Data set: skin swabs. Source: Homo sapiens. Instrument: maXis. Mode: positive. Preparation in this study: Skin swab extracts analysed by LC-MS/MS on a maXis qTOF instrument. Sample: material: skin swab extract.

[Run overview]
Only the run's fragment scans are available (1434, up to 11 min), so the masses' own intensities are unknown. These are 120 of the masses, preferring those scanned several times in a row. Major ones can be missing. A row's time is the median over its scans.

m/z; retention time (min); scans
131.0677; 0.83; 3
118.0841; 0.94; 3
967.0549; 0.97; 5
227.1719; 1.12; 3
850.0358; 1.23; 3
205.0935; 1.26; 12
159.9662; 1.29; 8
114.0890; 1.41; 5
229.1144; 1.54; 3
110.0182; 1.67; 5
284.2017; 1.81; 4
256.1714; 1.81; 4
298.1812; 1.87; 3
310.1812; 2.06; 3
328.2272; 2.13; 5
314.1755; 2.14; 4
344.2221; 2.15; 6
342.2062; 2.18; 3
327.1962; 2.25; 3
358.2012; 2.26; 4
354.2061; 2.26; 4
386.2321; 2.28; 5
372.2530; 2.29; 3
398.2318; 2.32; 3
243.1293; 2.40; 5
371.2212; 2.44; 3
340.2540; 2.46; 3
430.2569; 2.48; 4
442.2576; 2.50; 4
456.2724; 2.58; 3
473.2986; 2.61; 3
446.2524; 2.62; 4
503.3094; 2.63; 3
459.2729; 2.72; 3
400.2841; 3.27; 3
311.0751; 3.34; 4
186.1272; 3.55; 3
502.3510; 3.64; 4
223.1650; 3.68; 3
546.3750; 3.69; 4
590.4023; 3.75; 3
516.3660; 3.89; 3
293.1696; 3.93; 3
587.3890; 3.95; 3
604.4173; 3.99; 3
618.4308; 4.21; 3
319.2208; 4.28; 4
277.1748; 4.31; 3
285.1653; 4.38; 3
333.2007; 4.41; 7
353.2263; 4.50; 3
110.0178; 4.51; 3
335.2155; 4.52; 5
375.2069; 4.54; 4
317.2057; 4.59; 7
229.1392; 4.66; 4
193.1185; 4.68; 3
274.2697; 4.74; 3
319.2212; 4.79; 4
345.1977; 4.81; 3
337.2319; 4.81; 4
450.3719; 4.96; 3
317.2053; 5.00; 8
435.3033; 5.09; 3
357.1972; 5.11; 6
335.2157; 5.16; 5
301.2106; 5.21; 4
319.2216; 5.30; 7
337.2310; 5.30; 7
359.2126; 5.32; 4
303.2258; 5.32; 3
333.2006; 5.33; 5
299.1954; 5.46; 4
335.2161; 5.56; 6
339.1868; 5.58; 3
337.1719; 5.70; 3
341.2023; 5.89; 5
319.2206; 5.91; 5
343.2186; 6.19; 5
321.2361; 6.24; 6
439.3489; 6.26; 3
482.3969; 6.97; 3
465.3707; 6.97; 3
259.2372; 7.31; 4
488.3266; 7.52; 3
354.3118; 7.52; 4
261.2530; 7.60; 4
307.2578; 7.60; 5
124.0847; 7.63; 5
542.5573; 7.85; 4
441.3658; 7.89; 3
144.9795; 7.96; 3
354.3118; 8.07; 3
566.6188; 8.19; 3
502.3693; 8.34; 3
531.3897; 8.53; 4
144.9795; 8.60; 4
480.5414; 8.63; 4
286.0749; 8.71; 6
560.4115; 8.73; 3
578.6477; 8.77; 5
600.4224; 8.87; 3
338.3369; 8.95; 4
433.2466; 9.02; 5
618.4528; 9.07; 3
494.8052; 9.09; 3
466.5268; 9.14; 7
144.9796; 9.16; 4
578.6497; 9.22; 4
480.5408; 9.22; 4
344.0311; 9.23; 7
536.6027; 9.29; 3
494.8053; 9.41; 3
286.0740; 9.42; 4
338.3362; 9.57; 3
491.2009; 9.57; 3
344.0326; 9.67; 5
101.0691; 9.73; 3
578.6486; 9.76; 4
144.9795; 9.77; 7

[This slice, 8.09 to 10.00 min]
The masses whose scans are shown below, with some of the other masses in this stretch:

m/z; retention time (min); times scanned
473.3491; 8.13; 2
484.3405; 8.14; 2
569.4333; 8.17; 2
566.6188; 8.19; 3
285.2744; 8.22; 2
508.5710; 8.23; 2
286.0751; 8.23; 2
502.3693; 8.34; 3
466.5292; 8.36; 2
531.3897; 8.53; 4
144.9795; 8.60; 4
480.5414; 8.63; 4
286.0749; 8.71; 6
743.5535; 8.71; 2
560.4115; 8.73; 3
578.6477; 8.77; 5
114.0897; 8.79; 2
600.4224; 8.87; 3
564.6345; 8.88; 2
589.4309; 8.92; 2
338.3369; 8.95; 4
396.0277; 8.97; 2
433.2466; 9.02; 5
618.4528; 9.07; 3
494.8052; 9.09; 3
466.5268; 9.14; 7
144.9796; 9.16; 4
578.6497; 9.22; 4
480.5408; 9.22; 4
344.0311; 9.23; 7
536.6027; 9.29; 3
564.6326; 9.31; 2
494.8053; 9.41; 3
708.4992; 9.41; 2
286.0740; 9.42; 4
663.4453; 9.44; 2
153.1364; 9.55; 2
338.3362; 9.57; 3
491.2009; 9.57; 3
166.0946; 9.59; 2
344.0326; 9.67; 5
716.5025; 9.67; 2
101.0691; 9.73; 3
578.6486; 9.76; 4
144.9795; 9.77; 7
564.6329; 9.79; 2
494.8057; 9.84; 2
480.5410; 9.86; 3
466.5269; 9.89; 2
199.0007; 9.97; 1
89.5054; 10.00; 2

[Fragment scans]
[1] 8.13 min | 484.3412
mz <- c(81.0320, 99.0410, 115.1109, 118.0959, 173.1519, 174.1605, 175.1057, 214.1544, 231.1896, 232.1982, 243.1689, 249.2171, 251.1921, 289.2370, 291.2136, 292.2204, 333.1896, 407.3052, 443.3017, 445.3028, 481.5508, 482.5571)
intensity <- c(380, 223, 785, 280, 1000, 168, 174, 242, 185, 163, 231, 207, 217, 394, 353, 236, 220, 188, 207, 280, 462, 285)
Low-mass fragments fit 174.1605 C8H20N3O+, 118.0959 C4H12N3O+.

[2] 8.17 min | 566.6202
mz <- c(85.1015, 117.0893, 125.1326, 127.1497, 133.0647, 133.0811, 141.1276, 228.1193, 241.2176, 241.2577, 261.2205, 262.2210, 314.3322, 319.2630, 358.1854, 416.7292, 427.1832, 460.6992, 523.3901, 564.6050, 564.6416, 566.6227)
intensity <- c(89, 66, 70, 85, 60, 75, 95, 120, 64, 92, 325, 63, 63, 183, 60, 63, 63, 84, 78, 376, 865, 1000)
Low-mass fragments fit 127.1497 C9H19+, 125.1326 C9H17+, 85.1015 C6H13+.

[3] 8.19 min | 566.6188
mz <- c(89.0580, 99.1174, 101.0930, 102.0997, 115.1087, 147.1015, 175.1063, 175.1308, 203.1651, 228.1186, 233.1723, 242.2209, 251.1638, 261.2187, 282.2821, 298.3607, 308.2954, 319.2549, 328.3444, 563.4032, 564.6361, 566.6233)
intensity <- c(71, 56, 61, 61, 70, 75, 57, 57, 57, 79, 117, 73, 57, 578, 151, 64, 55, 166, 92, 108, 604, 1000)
Low-mass fragments fit 99.1174 C7H15+, 89.0580 C4H9O2+.

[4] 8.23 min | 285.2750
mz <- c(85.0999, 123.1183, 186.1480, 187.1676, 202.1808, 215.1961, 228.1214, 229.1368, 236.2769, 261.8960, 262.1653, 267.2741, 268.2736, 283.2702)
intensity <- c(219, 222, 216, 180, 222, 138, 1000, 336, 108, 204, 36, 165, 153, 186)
Ion formula probably C18H37O2+. A better scan would help confirm this.

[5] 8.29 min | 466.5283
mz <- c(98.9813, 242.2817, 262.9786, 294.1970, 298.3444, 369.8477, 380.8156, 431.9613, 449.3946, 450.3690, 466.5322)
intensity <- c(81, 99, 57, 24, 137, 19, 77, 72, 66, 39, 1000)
Ion formula probably C32H68N+. A better scan would help confirm this.

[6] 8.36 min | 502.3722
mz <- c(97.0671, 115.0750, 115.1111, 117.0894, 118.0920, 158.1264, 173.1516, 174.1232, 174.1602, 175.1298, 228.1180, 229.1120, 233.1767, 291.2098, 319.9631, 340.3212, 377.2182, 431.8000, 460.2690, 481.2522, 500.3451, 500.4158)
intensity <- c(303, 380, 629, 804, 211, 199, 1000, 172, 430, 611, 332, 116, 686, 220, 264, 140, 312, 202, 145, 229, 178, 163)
Neutral losses: C6H10O5 to 340.3212. Low-mass fragments fit 174.1602 C8H20N3O+.

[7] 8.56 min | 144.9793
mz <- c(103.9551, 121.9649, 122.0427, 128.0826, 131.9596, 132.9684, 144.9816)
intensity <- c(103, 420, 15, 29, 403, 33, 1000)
Likely inorganic or metal-containing ion. Confidence 0.80.

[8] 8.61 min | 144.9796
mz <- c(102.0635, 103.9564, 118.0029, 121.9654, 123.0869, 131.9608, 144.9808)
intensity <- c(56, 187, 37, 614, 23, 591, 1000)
Likely inorganic or metal-containing ion. Confidence 0.80.

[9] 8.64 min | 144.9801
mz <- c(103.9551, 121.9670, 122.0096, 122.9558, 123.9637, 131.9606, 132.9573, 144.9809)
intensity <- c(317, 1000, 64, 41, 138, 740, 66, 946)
Likely inorganic or metal-containing ion. Confidence 0.80.

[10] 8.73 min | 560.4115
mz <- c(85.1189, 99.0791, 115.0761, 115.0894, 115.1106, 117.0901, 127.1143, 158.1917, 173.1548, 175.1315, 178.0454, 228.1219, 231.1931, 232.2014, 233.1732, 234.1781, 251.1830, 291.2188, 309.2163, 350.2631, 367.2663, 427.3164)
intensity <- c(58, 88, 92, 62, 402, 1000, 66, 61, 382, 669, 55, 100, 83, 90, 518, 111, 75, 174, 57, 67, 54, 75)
Low-mass fragments fit 158.1917 C10H24N+. Tentative formulas, best first: C30H58NO8+ 0.12.

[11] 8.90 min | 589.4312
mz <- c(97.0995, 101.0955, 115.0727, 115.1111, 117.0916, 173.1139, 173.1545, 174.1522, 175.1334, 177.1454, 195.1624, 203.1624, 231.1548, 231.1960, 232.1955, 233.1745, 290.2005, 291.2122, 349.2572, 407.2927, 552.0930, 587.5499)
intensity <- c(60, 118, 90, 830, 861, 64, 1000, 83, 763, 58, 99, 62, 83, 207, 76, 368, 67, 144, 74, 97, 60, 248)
Low-mass fragments fit 97.0995 C7H13+.

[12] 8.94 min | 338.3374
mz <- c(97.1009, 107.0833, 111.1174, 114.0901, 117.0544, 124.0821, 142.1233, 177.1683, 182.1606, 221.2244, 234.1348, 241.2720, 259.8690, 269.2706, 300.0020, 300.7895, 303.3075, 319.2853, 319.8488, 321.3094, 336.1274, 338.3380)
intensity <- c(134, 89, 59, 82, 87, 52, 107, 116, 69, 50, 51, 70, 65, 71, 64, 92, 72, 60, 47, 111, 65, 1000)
Ion formula probably C22H44NO+. A better scan would help confirm this.

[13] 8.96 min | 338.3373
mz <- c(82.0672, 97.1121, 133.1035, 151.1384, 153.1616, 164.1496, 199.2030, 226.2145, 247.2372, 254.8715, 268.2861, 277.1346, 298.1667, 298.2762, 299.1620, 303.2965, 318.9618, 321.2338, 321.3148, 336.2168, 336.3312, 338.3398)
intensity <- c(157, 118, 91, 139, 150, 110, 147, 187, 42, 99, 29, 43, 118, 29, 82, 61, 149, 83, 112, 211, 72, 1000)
Ion formula probably C22H44NO+. A better scan would help confirm this.

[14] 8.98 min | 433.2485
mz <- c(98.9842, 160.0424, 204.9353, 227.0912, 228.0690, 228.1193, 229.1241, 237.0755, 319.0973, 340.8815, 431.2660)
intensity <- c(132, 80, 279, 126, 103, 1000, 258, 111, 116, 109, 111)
Ion formula probably C18H38N2NaO8+. This ion alone may not settle the call. Confidence 0.60.
Assigned peaks:
- 228.1193 C9H19NNaO4+
- 228.0690 C6H14NO8+

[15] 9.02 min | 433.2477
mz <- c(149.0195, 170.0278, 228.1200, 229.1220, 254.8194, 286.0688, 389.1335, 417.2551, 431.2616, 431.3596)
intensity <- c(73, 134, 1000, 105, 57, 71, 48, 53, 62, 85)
Tentatively Dexpanthenol, CC(C)(CO)C(O)C(=O)NCCCO or a related isomer (C9H19NO4, [2M+Na]+). This ion alone may not settle the call. Confidence 0.57.
Assigned peaks:
- 228.1200 C9H19NNaO4+
- 170.0278 C3H8NO7+

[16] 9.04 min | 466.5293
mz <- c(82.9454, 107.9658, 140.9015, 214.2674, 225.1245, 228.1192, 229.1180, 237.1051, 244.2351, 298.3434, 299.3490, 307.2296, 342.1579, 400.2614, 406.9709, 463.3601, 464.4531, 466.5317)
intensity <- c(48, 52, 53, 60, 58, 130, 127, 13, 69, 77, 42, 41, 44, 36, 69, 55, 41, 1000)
Ion formula probably C32H68N+. A better scan would help confirm this.

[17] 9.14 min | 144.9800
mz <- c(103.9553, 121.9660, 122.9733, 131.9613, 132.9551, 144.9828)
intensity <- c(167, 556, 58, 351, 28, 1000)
Likely inorganic or metal-containing ion. A better scan would help confirm this. Confidence 0.74.

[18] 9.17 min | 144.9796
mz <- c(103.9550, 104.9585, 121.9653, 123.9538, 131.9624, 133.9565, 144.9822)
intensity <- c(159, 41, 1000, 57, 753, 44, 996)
Likely inorganic or metal-containing ion. Confidence 0.80.

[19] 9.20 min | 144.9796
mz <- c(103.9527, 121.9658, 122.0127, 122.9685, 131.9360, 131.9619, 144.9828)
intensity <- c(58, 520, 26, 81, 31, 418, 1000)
Likely inorganic or metal-containing ion. A better scan would help confirm this. Confidence 0.72.

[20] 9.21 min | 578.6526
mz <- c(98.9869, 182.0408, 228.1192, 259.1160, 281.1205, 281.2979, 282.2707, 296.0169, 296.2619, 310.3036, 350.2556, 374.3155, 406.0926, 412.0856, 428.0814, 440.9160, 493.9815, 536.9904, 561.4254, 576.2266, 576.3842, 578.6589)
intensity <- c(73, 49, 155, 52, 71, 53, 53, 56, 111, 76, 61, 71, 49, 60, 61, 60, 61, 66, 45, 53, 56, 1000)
Ion formula probably C40H84N+. A better scan would help confirm this.

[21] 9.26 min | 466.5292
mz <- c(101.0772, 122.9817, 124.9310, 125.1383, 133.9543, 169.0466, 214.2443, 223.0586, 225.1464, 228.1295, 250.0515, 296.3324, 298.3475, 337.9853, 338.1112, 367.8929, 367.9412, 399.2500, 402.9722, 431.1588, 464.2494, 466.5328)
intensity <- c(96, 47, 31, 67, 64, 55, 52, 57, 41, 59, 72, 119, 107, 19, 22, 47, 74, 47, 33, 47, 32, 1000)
Ion formula probably C32H68N+. A better scan would help confirm this.

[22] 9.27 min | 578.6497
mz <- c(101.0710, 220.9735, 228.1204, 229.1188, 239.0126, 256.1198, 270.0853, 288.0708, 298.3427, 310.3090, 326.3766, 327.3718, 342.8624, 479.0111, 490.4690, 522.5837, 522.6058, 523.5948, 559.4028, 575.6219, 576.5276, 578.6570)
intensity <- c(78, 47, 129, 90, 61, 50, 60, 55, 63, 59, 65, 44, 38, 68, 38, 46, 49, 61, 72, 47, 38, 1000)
Neutral losses: C4H8 to 522.5837. Low-mass fragments fit 101.0710 C4H9N2O+.

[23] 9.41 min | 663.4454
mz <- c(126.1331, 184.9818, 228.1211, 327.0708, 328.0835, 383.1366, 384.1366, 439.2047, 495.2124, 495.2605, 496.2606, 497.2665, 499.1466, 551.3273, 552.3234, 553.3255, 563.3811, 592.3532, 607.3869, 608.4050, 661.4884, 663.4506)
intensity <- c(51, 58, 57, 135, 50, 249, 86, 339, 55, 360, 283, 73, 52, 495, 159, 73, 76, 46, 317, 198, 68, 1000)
Likely formula C42H63O4P ([M+H]+, ion C42H64O4P+). A better scan would help confirm this. Confidence 0.70.
Chance of each structure for C42H63O4P [M+H]+:
- Tris(2,4-di-tert-butylphenyl)phosphate, CC(C)(C)c1ccc(OP(=O)(Oc2ccc(C(C)(C)C)cc2C(C)(C)C)Oc2ccc(C(C)(C)C)cc2C(C)(C)C)c(C(C)(C)C)c1 (0.16)
- tris(2,5-ditert-butylphenyl) phosphate, CC(C)(C)c1ccc(C(C)(C)C)c(OP(=O)(Oc2cc(C(C)(C)C)ccc2C(C)(C)C)Oc2cc(C(C)(C)C)ccc2C(C)(C)C)c1 (0.03)
- not listed (0.81)
Assigned peaks:
- 663.4506 C42H64O4P+ precursor
- 607.3869 C38H56O4P+
- 551.3273 C34H48O4P+
- 495.2605 C30H40O4P+
- 439.2047 C26H32O4P+
- 383.1366 C22H24O4P+

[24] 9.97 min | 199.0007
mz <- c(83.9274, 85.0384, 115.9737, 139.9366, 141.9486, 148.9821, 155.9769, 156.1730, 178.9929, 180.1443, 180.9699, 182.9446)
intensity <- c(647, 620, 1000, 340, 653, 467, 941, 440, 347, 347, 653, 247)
Neutral losses: HF to 178.9929.

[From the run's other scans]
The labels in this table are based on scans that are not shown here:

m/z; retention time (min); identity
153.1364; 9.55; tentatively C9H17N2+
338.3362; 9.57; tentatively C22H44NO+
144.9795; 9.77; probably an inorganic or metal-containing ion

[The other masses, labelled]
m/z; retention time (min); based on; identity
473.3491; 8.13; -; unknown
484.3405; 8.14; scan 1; unknown
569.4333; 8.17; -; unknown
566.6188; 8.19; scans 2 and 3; unknown
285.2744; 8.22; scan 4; tentatively C18H37O2+
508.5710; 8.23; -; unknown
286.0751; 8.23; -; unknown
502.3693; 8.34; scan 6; unknown
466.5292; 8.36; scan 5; tentatively C32H68N+
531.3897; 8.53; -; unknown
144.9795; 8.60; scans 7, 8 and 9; probably an inorganic or metal-containing ion
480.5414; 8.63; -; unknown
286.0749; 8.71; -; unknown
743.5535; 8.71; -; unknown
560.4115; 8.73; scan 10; unknown
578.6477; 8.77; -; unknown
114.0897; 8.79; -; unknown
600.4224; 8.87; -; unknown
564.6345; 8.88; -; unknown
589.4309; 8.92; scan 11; unknown
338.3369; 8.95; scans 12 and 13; tentatively C22H44NO+
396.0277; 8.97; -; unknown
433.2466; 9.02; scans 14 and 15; tentatively Dexpanthenol or an isomer, C9H19NO4 [2M+Na]+
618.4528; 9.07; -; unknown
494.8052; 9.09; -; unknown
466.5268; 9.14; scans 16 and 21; tentatively C32H68N+
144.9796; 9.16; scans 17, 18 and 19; probably an inorganic or metal-containing ion
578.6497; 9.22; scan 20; tentatively C40H84N+
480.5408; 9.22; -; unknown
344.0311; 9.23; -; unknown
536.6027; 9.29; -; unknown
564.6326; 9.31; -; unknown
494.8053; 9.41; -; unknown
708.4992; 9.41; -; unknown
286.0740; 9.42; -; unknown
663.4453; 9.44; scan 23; probably C42H63O4P [M+H]+
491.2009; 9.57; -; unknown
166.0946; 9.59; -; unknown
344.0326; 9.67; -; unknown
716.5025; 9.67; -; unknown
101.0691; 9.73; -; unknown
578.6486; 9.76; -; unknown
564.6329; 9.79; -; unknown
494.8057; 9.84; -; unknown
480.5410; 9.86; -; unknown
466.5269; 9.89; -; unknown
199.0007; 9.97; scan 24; unknown
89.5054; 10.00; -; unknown